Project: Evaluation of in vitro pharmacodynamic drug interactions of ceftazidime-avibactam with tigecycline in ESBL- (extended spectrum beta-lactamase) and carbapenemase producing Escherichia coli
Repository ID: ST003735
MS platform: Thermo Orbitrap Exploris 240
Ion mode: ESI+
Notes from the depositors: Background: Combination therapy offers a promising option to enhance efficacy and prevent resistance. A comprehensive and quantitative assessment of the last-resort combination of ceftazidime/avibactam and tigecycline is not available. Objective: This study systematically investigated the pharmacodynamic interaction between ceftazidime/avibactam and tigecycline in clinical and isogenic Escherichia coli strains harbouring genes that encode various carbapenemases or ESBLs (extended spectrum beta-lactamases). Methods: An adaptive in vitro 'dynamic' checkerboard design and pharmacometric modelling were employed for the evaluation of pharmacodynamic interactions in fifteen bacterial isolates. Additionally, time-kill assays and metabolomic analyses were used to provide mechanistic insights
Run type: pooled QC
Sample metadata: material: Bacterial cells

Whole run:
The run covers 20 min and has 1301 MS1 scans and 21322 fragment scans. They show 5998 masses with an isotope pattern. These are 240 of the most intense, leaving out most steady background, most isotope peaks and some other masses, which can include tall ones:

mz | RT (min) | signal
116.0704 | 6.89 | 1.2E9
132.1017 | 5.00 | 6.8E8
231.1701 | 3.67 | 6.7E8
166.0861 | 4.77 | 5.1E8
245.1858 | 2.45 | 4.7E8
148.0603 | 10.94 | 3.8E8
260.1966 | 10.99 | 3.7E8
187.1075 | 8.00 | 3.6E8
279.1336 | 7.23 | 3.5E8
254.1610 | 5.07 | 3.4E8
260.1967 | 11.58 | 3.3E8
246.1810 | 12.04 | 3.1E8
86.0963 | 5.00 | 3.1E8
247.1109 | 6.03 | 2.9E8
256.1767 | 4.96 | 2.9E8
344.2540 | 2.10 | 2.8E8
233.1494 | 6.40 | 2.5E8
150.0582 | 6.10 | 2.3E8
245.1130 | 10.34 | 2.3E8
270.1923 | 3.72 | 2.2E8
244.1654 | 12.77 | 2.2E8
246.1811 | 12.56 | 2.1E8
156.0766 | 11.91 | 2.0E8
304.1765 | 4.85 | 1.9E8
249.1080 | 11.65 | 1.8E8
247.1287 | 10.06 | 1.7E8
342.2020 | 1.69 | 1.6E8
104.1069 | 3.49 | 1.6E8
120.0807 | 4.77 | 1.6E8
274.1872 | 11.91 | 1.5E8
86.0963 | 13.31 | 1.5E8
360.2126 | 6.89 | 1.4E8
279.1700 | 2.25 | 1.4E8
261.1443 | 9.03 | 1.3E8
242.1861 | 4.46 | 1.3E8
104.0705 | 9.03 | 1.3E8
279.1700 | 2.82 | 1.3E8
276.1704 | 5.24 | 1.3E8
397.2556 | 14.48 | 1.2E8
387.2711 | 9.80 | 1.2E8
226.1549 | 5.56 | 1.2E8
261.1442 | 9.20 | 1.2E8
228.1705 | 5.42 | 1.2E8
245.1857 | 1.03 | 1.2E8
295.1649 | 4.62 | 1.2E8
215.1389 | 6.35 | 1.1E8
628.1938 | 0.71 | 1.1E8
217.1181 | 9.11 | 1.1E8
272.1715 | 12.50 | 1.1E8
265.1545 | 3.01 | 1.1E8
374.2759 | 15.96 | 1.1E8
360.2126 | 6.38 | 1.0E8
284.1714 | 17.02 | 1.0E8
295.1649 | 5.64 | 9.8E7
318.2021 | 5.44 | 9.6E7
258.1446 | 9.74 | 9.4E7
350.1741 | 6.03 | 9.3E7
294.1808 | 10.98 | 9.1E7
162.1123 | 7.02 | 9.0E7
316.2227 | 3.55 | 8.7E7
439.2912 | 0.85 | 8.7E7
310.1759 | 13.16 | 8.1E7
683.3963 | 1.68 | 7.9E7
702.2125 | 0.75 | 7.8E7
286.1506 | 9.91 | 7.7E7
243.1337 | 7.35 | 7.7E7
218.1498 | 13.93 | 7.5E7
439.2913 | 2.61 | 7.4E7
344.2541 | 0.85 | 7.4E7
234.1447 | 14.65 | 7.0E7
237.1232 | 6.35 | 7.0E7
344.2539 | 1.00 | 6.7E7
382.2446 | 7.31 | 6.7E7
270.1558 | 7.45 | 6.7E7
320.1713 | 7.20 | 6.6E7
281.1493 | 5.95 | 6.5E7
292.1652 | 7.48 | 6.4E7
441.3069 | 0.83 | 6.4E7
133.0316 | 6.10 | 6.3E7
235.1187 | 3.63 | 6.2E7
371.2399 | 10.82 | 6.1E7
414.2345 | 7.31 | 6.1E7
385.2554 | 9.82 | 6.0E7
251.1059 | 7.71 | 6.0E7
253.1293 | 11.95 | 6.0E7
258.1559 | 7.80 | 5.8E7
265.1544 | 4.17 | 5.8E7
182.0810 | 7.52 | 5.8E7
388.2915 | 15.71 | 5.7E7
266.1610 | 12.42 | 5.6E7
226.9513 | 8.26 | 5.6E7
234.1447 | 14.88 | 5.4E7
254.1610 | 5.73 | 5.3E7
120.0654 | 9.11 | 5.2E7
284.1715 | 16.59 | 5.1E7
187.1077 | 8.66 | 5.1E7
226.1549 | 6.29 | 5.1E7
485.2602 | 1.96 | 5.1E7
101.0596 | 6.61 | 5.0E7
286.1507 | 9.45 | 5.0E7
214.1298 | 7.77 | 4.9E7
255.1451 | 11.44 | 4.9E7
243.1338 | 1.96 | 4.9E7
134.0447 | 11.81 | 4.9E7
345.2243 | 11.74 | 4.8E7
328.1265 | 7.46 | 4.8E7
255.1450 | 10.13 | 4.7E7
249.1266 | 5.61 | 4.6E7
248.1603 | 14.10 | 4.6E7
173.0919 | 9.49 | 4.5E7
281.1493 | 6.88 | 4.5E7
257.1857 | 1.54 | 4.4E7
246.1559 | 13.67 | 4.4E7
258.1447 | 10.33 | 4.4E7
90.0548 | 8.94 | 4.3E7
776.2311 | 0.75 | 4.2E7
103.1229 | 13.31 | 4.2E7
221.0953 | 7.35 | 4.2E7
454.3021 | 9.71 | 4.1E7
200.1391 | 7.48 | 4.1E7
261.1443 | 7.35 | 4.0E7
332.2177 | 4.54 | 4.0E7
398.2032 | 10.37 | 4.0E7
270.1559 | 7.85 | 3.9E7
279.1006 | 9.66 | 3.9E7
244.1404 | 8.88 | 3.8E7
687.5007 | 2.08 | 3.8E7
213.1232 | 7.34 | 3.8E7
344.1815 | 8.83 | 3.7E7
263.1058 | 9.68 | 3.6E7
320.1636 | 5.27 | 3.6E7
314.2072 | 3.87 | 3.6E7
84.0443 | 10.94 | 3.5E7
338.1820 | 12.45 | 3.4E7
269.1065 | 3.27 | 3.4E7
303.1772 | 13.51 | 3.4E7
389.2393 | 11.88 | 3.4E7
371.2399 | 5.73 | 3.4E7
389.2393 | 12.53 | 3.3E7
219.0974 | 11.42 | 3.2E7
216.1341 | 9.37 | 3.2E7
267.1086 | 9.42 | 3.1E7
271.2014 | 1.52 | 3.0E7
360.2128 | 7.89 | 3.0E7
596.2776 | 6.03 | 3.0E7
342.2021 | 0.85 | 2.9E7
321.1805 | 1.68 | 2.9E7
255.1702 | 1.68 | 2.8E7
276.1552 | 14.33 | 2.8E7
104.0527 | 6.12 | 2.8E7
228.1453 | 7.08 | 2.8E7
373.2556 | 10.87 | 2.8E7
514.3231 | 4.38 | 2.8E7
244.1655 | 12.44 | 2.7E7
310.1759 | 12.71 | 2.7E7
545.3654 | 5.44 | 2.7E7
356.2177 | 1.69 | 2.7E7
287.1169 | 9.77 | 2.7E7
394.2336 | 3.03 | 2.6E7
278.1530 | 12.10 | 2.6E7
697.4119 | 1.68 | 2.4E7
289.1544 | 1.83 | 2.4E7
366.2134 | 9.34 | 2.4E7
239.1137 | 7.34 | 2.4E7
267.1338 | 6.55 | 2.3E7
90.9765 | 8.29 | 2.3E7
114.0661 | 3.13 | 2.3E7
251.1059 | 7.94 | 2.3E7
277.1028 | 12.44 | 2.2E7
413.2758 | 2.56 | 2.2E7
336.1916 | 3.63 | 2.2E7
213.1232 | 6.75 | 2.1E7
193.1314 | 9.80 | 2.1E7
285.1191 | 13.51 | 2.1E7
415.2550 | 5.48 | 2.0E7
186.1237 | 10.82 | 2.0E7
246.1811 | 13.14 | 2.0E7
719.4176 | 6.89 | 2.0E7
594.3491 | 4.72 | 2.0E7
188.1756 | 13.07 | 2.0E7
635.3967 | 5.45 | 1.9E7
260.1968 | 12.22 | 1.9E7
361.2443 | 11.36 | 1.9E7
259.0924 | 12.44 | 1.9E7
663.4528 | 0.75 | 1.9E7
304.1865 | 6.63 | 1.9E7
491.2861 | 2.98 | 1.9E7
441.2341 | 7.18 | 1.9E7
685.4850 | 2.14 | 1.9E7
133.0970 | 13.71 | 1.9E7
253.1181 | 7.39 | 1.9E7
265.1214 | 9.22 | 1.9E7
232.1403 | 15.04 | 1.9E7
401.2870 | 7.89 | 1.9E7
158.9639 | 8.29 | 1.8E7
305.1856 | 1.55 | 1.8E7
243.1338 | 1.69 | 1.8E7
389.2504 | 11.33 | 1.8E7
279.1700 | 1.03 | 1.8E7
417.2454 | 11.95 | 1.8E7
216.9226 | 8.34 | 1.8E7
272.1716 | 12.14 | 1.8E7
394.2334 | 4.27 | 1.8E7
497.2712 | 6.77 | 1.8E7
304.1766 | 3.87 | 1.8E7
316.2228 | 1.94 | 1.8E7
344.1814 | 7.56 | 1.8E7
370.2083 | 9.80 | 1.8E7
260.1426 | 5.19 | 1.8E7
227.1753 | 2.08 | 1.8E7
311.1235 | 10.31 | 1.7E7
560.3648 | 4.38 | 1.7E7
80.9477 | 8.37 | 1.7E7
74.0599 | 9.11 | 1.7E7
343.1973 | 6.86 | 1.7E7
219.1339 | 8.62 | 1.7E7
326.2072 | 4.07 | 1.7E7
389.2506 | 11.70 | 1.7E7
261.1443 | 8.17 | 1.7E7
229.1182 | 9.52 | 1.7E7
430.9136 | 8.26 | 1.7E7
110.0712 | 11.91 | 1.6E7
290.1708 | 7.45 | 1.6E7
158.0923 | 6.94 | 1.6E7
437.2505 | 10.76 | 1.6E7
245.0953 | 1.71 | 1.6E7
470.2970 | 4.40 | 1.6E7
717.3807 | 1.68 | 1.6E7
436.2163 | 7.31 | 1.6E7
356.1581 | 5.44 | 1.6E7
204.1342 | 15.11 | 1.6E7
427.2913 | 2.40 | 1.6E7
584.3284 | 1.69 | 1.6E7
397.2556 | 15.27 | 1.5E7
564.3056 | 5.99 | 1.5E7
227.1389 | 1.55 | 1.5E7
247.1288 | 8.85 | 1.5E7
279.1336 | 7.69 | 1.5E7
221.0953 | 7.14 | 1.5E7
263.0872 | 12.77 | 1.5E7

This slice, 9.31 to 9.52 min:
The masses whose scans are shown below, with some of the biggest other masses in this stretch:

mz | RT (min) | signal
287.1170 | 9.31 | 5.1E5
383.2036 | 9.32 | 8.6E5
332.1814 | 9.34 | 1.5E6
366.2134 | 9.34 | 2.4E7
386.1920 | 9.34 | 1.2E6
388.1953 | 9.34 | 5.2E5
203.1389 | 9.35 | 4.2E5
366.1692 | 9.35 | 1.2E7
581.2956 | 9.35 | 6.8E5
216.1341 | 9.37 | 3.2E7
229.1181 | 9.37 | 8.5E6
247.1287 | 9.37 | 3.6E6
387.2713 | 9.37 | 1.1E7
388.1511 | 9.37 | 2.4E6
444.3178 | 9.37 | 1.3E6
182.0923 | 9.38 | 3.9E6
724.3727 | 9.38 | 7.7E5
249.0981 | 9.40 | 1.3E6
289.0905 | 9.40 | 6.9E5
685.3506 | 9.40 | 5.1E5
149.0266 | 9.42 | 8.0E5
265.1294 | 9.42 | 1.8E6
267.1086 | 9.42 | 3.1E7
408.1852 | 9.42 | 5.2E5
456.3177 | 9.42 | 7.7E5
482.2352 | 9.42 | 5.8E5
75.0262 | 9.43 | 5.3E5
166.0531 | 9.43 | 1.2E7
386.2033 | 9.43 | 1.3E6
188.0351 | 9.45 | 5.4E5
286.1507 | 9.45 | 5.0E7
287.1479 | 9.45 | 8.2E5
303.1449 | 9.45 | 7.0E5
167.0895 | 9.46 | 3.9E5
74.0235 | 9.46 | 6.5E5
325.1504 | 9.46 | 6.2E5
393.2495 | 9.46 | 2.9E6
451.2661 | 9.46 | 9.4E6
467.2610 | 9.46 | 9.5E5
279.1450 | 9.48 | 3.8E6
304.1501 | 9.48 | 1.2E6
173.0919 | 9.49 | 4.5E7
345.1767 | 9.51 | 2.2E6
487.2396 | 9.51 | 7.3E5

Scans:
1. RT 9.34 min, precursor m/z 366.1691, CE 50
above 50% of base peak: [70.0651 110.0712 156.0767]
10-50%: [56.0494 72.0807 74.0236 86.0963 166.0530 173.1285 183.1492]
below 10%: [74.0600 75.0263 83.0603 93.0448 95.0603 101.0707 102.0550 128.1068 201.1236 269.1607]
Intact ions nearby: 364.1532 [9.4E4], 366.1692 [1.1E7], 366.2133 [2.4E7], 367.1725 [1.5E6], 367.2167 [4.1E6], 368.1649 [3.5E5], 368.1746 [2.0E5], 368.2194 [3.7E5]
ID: Ion C14H28N3O6S+, likely [M+H]+ of C14H27N3O6S; structure open. Class: Polypeptides.
Peaks: 56.0494 C3H6N+ | 70.0651 C4H8N+ | 72.0807 C4H10N+ | 74.0236 C2H4NO2+ | 74.0600 C3H8NO+ | 83.0603 C4H7N2+ | 86.0963 C5H12N+ | 95.0603 C5H7N2+ | 101.0707 C4H9N2O+ | 110.0712 C5H8N3+ | 156.0767 C6H10N3O2+ | 166.0530 C5H12NO3S+ | 173.1285 C8H17N2O2+ | 183.1492 C10H19N2O+
Ranked candidates for C14H27N3O6S [M+H]+: CC(C)C(NC(=O)C(N)C(C)O)C(=O)NC(CCS(C)=O)C(=O)O (in silico) 18% | other 82%

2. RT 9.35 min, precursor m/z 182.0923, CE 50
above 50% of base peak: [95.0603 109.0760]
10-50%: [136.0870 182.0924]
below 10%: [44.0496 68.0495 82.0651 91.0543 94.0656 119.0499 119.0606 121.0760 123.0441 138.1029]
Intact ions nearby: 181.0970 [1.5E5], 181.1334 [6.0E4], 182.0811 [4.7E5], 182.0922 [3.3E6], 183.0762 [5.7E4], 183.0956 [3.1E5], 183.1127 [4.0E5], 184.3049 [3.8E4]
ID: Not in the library, but it fragments like histidine (NC(Cc1cnc[nH]1)C(=O)O) offset by +26.0157 = +C2H2. 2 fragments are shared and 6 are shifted. Likely C8H11N3O2, observed as [M+H]+. Suggests C2H2 more (two carbons and a double bond). The scaffold is a hypothesis.
Peaks: 68.0495 C4H6N+ | 82.0651 C5H8N+ | 94.0656 C6H8N+ | 95.0603 C5H7N2+ | 109.0760 C6H9N2+ | 119.0606 C7H7N2+ | 121.0760 C7H9N2+ | 136.0870 C7H10N3+ | 182.0924 precursor

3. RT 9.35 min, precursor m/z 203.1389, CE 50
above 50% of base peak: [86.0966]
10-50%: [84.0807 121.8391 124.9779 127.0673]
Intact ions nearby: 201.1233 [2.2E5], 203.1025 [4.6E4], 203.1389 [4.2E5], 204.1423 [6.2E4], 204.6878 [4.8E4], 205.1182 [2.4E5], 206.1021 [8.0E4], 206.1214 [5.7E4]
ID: The ion is C9H19N2O3+. Class: Carboxylic acids and derivatives.
Peaks: 84.0807 C5H10N+ | 86.0966 C5H12N+
Ranked candidates for C9H18N2O3 [M+H]+: Leu-ala, CC(C)CC(N)C(=O)NC(C)C(=O)O 15% | Ala-Ile, CCC(C)C(NC(=O)C(C)N)C(=O)O 5% | Ala-Leu, CC(C)CC(NC(=O)C(C)N)C(=O)O 4% | other 76%

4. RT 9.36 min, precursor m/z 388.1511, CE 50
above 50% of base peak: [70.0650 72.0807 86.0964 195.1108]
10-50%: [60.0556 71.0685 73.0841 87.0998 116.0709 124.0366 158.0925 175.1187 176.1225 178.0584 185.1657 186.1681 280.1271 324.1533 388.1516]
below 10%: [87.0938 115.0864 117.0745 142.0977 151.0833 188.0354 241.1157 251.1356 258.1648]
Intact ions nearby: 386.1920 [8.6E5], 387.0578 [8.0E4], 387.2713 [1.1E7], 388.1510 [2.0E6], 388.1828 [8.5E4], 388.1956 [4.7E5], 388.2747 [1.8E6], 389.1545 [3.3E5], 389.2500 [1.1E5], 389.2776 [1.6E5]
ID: Appears at about the same time as scan 1, and together they fit one molecule, C14H27N3O6S, as [M+H]+ there and [M+Na]+ here. The ion is then C14H27N3NaO6S+.
Peaks: 70.0650 C4H8N+ | 72.0807 C4H10N+ | 86.0964 C5H12N+ | 115.0864 C5H11N2O+ | 116.0709 C5H10NO2+ | 124.0366 C4H7NNaO2+ | 142.0977 C6H12N3O+ | 151.0833 C6H12N2NaO+ | 158.0925 C6H12N3O2+ | 178.0584 C6H9N3NaO2+ | 185.1657 C10H21N2O+ | 188.0354 C5H11NNaO3S+ | 195.1108 C8H16N2NaO2+ | 241.1157 C9H18N2NaO4+ | 251.1356 C11H20N2NaO3+ | 280.1271 C11H19N3NaO4+ | 324.1533 C13H23N3NaO5+ | 388.1516 precursor

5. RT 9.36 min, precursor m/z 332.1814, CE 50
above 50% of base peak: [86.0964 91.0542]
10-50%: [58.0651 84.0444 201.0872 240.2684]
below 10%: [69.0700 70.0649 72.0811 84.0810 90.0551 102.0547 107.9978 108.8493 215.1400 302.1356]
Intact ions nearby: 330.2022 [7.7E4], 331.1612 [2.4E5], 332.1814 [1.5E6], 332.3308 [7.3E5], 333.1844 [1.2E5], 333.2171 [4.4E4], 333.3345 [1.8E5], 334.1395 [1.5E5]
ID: Ion C14H26N3O6+, likely [M+H]+ of C14H25N3O6; structure open. Class: Polypeptides.
Peaks: 58.0651 C3H8N+ | 69.0700 C5H9+ | 84.0444 C4H6NO+ | 84.0810 C5H10N+ | 86.0964 C5H12N+ | 90.0551 C3H8NO2+ | 91.0542 C7H7+ | 102.0547 C4H8NO2+ | 201.0872 C8H13N2O4+
Ranked candidates for C14H25N3O6 [M+H]+: Ile-Ala-Glu, CCC(C)C(N)C(=O)NC(C)C(=O)NC(CCC(=O)O)C(=O)O 27% | Ala-Ile-Glu, CCC(C)C(NC(=O)C(C)N)C(=O)NC(CCC(=O)O)C(=O)O 13% | other 60%

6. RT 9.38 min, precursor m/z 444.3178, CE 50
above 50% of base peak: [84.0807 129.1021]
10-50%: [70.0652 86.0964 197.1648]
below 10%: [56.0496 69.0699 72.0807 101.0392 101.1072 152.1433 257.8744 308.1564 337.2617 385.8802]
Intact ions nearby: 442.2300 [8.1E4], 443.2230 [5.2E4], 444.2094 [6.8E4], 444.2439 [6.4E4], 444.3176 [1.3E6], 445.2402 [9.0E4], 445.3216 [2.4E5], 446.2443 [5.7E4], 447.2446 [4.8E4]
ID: Ion C21H42N5O5+, likely [M+H]+ of C21H41N5O5; structure open.
Peaks: 70.0652 C4H8N+ | 84.0807 C5H10N+ | 86.0964 C5H12N+ | 101.1072 C5H13N2+ | 129.1021 C6H13N2O+ | 197.1648 C11H21N2O+

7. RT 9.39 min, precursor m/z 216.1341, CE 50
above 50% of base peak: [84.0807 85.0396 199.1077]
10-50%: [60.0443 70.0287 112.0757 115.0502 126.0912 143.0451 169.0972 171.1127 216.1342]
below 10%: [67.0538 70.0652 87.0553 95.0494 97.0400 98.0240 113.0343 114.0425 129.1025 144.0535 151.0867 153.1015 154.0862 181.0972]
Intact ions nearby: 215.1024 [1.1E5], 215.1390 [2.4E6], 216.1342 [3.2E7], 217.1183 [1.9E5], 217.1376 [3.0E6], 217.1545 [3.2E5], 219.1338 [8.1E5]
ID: The ion is C9H18N3O3+. Class: Carboxylic acids and derivatives.
Peaks: 60.0443 C2H6NO+ | 67.0538 C5H7+ | 70.0287 C3H4NO+ | 84.0807 C5H10N+ | 85.0396 C3H5N2O+ | 87.0553 C3H7N2O+ | 97.0400 C4H5N2O+ | 112.0757 C6H10NO+ | 113.0343 C4H5N2O2+ | 115.0502 C4H7N2O2+ | 126.0912 C7H12NO+ | 129.1025 C6H13N2O+ | 143.0451 C5H7N2O3+ | 151.0867 C8H11N2O+ | 153.1015 C8H13N2O+ | 169.0972 C8H13N2O2+ | 171.1127 C8H15N2O2+ | 181.0972 C9H13N2O2+ | 199.1077 C9H15N2O3+ | 216.1342 precursor

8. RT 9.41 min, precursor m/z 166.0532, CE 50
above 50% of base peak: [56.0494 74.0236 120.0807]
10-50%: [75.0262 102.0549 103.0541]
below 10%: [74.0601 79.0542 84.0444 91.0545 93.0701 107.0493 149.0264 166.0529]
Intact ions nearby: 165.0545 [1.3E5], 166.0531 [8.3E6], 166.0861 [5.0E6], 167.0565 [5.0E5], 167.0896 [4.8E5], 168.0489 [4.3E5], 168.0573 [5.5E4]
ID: The ion is C5H12NO3S+. Class: Carboxylic acids and derivatives.
Peaks: 56.0494 C3H6N+ | 74.0236 C2H4NO2+ | 102.0549 C4H8NO2+ | 149.0264 C5H9O3S+ | 166.0529 precursor

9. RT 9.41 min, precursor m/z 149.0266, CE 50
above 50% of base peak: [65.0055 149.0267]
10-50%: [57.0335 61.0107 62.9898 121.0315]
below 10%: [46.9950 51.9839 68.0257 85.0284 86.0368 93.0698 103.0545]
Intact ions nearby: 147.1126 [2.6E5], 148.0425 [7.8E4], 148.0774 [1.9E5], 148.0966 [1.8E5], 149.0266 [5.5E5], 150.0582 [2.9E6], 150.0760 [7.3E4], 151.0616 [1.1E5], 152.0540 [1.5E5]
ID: Elutes with scan 8, and the two masses fit one molecule, C5H11NO3S, as [M+H]+ there and [M+H-NH3]+ here. So this ion is probably C5H9O3S+.
Peaks: 46.9950 CH3S+ | 57.0335 C3H5O+ | 61.0107 C2H5S+ | 62.9898 CH3OS+ | 65.0055 CH5OS+ | 85.0284 C4H5O2+ | 121.0315 C4H9O2S+ | 149.0267 precursor

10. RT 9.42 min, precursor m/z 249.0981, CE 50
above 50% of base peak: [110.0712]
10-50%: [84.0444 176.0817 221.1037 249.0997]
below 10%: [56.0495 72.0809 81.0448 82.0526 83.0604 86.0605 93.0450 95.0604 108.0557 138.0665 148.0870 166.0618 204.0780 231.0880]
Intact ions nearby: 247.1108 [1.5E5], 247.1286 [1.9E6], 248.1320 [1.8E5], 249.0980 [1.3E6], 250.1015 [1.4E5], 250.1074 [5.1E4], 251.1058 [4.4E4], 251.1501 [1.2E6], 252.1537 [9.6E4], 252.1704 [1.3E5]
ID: The ion is C11H13N4O3+. Class: Carboxylic acids and derivatives. May be an in-source fragment.
Peaks: 81.0448 C4H5N2+ | 83.0604 C4H7N2+ | 84.0444 C4H6NO+ | 93.0450 C5H5N2+ | 110.0712 C5H8N3+ | 148.0870 C8H10N3+ | 176.0817 C9H10N3O+ | 221.1037 C10H13N4O2+ | 249.0997 precursor

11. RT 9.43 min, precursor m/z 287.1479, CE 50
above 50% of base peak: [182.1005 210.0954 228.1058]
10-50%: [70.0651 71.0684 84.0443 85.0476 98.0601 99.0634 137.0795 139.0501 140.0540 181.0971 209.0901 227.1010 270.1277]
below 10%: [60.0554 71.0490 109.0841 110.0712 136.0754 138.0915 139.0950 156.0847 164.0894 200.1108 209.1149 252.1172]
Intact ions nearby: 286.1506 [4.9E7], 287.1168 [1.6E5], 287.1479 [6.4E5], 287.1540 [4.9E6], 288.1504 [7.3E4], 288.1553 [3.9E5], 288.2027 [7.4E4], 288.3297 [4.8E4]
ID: By mass alone: 139.0501 C6H7N2O2+, 136.0754 C8H10NO+, 110.0712 C5H8N3+, 98.0601 C5H8NO+, 84.0443 C4H6NO+, 70.0651 C4H8N+. Possible markers: 84.0443 (glutamate or glutamine fragment), 70.0651 (proline immonium). The spectrum may be mixed.

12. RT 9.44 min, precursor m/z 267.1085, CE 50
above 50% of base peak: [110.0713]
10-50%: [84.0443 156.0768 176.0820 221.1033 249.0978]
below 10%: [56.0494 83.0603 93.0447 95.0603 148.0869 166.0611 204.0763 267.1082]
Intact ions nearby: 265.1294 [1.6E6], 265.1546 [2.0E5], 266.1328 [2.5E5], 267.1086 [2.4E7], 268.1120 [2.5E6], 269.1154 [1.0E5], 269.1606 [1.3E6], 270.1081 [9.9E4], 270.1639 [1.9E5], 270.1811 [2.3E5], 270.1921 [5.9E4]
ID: Tentatively O=C1CCC(C(=O)NC(Cc2cnc[nH]2)C(=O)O)N1 or a related isomer (C11H14N4O4, [M+H]+). Class: Carboxylic acids and derivatives.
Peaks: 83.0603 C4H7N2+ | 84.0443 C4H6NO+ | 95.0603 C5H7N2+ | 110.0713 C5H8N3+ | 156.0768 C6H10N3O2+ | 176.0820 C9H10N3O+ | 204.0763 C10H10N3O2+ | 221.1033 C10H13N4O2+ | 249.0978 C11H13N4O3+ | 267.1082 precursor
Ranked candidates for C11H14N4O4 [M+H]+: O=C1CCC(C(=O)NC(Cc2cnc[nH]2)C(=O)O)N1 37% | other 63%

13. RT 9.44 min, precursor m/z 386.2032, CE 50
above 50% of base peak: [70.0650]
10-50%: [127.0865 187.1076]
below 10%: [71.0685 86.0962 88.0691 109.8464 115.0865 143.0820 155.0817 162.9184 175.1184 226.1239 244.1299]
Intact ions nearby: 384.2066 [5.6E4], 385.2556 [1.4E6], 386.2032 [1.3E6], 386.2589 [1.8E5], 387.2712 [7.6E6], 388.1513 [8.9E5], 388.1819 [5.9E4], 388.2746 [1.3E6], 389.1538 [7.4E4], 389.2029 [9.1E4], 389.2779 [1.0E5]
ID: Ion C16H28N5O6+, likely [M+H]+ of C16H27N5O6; structure open. Class: Polypeptides.
Peaks: 70.0650 C4H8N+ | 115.0865 C5H11N2O+ | 127.0865 C6H11N2O+ | 143.0820 C6H11N2O2+ | 155.0817 C7H11N2O2+ | 187.1076 C8H15N2O3+ | 244.1299 C10H18N3O4+
Ranked candidates for C16H27N5O6 [M+H]+: CC(N)C(=O)NC(C)C(=O)NCC(=O)N1CCCC1C(=O)NC(C)C(=O)O (in silico) 17% | other 83%

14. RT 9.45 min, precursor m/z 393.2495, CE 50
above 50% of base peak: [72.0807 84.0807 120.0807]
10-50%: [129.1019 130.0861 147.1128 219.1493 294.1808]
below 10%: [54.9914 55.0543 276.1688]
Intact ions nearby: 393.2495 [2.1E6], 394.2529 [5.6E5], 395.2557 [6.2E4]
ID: Tentatively valylphenylalanyllysine, CC(C)C(N)C(=O)NC(Cc1ccccc1)C(=O)NC(CCCCN)C(=O)O or a related isomer (C20H32N4O4, [M+H]+). Class: Polypeptides.
Peaks: 55.0543 C4H7+ | 72.0807 C4H10N+ | 84.0807 C5H10N+ | 120.0807 C8H10N+ | 129.1019 C6H13N2O+ | 130.0861 C6H12NO2+ | 147.1128 C6H15N2O2+ | 219.1493 C13H19N2O+ | 294.1808 C15H24N3O3+

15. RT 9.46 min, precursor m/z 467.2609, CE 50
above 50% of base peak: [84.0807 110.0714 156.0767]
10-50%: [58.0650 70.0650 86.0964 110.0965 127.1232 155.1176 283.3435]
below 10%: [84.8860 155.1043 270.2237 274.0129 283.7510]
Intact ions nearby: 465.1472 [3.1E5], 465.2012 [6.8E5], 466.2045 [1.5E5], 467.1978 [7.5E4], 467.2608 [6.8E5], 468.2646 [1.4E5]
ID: Ranked ion formulas (unconfirmed): C21H35N6O6+ 0.80. The first would be C21H34N6O6 as [M+H]+. If C21H35N6O6+: peaks explained: 156.0767 C6H10N3O2+, 155.1176 C8H15N2O+, 127.1232 C7H15N2+, 110.0965 C7H12N+, 110.0714 C5H8N3+, 86.0964 C5H12N+, 84.0807 C5H10N+, 70.0650 C4H8N+, 58.0650 C3H8N+.

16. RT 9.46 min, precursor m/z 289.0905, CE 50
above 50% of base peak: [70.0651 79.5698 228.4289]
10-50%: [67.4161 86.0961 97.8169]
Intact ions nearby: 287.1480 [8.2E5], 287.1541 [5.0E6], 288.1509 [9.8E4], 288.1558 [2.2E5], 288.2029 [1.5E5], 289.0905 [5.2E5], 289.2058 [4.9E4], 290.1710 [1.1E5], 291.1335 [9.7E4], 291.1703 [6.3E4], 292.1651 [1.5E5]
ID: Appears at about the same time as scan 12, and the two masses fit one molecule, C11H14N4O4, as [M+H]+ there and [M+Na]+ here. The ion is then C11H14N4NaO4+.

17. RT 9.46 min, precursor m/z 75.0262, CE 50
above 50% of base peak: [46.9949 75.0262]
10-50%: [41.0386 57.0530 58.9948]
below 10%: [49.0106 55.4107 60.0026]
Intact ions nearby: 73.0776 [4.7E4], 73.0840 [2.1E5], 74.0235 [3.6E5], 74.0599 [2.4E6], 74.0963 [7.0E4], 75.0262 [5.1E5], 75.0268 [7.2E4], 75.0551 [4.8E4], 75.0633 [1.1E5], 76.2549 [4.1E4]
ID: Tentative composition C3H7S+. May be an in-source fragment.
Peaks: 41.0386 C3H5+ | 46.9949 CH3S+ | 49.0106 CH5S+ | 58.9948 C2H3S+ | 75.0262 precursor

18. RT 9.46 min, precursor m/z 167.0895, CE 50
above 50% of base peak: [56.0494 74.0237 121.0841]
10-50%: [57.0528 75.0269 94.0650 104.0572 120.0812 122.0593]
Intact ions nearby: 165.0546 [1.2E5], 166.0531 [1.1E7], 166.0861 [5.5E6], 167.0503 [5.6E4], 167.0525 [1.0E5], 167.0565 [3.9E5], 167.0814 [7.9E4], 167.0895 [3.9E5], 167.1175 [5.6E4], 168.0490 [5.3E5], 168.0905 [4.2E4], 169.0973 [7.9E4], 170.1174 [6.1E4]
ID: The ion is C9H12NO2+. The selected precursor is its M+1 isotope peak. The spectrum may be mixed.

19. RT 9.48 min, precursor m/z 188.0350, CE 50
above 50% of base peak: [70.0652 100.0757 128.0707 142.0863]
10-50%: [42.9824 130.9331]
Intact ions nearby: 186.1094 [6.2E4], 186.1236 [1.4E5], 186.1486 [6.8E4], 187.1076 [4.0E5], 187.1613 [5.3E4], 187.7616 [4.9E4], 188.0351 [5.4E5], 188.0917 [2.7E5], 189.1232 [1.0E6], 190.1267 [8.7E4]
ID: Elutes with scan 8, and together they fit one molecule, C5H11NO3S, as [M+H]+ there and [M+Na]+ here. That would make the ion C5H11NNaO3S+.

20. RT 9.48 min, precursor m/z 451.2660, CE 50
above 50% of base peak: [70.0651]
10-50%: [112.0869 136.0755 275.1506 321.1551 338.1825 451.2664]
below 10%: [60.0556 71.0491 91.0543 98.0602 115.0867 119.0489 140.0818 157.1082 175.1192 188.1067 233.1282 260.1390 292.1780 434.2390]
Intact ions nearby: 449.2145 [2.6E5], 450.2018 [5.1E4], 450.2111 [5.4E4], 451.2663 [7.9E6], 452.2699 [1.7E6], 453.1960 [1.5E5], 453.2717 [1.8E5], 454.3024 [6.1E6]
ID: Tentatively Arg-Tyr-Ile, CCC(C)C(NC(=O)C(Cc1ccc(O)cc1)NC(=O)C(N)CCCN=C(N)N)C(=O)O or a related isomer (C21H34N6O5, [M+H]+).
Peaks: 70.0651 C4H8N+ | 71.0491 C4H7O+ | 112.0869 C5H10N3+ | 136.0755 C8H10NO+ | 140.0818 C6H10N3O+ | 157.1082 C6H13N4O+ | 233.1282 C13H17N2O2+ | 275.1506 C14H19N4O2+ | 321.1551 C15H21N4O4+ | 338.1825 C15H24N5O4+ | 434.2390 C21H32N5O5+ | 451.2664 precursor

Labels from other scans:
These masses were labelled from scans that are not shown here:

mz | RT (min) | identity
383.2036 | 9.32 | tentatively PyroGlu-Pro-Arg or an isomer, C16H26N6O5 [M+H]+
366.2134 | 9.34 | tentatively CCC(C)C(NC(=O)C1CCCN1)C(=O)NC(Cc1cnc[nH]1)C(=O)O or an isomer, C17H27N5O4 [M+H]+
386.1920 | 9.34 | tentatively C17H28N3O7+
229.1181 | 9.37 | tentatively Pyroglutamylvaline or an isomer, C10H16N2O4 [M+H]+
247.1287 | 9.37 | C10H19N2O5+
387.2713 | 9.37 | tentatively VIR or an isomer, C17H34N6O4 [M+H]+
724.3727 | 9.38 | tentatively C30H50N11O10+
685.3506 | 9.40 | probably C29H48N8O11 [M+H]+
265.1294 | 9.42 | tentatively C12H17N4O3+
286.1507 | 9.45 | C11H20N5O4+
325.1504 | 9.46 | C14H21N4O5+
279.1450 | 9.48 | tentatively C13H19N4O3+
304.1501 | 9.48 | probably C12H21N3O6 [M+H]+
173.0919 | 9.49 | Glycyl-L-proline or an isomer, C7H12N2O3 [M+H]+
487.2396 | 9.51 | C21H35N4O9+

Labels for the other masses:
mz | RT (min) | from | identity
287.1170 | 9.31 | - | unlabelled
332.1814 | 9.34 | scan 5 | probably C14H25N3O6 [M+H]+
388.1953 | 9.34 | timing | probably [M+Na]+ of the molecule that gives 366.2134 (C17H27N5O4)
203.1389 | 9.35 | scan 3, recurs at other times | C9H19N2O3+ (perhaps background, or a peak's tail)
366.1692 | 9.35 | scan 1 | probably C14H27N3O6S [M+H]+
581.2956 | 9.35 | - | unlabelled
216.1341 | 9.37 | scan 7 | C9H18N3O3+
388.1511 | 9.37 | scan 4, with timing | probably [M+Na]+ of the molecule that gives 366.1692 (C14H27N3O6S)
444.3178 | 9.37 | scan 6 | probably C21H41N5O5 [M+H]+
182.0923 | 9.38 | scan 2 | probably C8H11N3O2 [M+H]+
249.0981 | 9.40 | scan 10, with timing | probably [M+H-H2O]+ of the molecule that gives 267.1086 (tentatively O=C1CCC(C(=O)NC(Cc2cnc[nH]2)C(=O)O)N1 or an isomer)
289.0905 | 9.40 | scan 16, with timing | probably [M+Na]+ of the molecule that gives 267.1086 (tentatively O=C1CCC(C(=O)NC(Cc2cnc[nH]2)C(=O)O)N1 or an isomer)
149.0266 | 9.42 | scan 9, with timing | probably [M+H-NH3]+ of the molecule that gives 166.0531 (C5H11NO3S)
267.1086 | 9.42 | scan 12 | tentatively O=C1CCC(C(=O)NC(Cc2cnc[nH]2)C(=O)O)N1 or an isomer, C11H14N4O4 [M+H]+
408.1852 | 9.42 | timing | probably [M+Na]+ of the molecule that gives 386.2033 (C16H27N5O6)
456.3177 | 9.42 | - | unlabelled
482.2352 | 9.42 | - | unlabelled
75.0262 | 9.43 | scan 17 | tentatively C3H7S+
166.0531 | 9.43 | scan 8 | C5H12NO3S+, which with 188.0351 and 149.0266 fits [M+H]+ of C5H11NO3S
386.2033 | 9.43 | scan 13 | probably C16H27N5O6 [M+H]+
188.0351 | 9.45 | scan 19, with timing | probably [M+Na]+ of the molecule that gives 166.0531 (C5H11NO3S)
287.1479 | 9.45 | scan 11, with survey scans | probably an isotope peak of 286.1507
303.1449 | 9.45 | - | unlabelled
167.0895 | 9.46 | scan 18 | perhaps an isotope peak of C9H12NO2+
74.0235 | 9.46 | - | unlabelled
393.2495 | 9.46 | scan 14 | tentatively valylphenylalanyllysine or an isomer, C20H32N4O4 [M+H]+
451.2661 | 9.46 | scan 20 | tentatively Arg-Tyr-Ile or an isomer, C21H34N6O5 [M+H]+
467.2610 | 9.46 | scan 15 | unlabelled
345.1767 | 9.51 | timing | probably [2M+H]+ of the molecule that gives 173.0919 (Glycyl-L-proline or an isomer)

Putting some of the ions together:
- At 9.34 min, 2 masses probably come from one molecule, tentatively CCC(C)C(NC(=O)C1CCCN1)C(=O)NC(Cc1cnc[nH]1)C(=O)O or an isomer (C17H27N5O4): 366.2134 [M+H]+ and 388.1953 [M+Na]+.
- At 9.35 min, 2 masses probably come from one molecule, C14H27N3O6S: 366.1692 [M+H]+ and 388.1511 [M+Na]+.
- At 9.42 min, 3 masses probably come from one molecule, tentatively O=C1CCC(C(=O)NC(Cc2cnc[nH]2)C(=O)O)N1 or an isomer (C11H14N4O4): 267.1086 [M+H]+, 289.0905 [M+Na]+ and 249.0981 [M+H-H2O]+.
- At 9.43 min, 2 masses probably come from one molecule, C16H27N5O6: 386.2033 [M+H]+ and 408.1852 [M+Na]+.
- At 9.43 min, 3 masses probably come from one molecule, C5H11NO3S: 166.0531 [M+H]+, 188.0351 [M+Na]+ and 149.0266 [M+H-NH3]+.
- At 9.49 min, 2 masses probably come from one molecule, Glycyl-L-proline or an isomer (C7H12N2O3): 173.0919 [M+H]+ and 345.1767 [2M+H]+.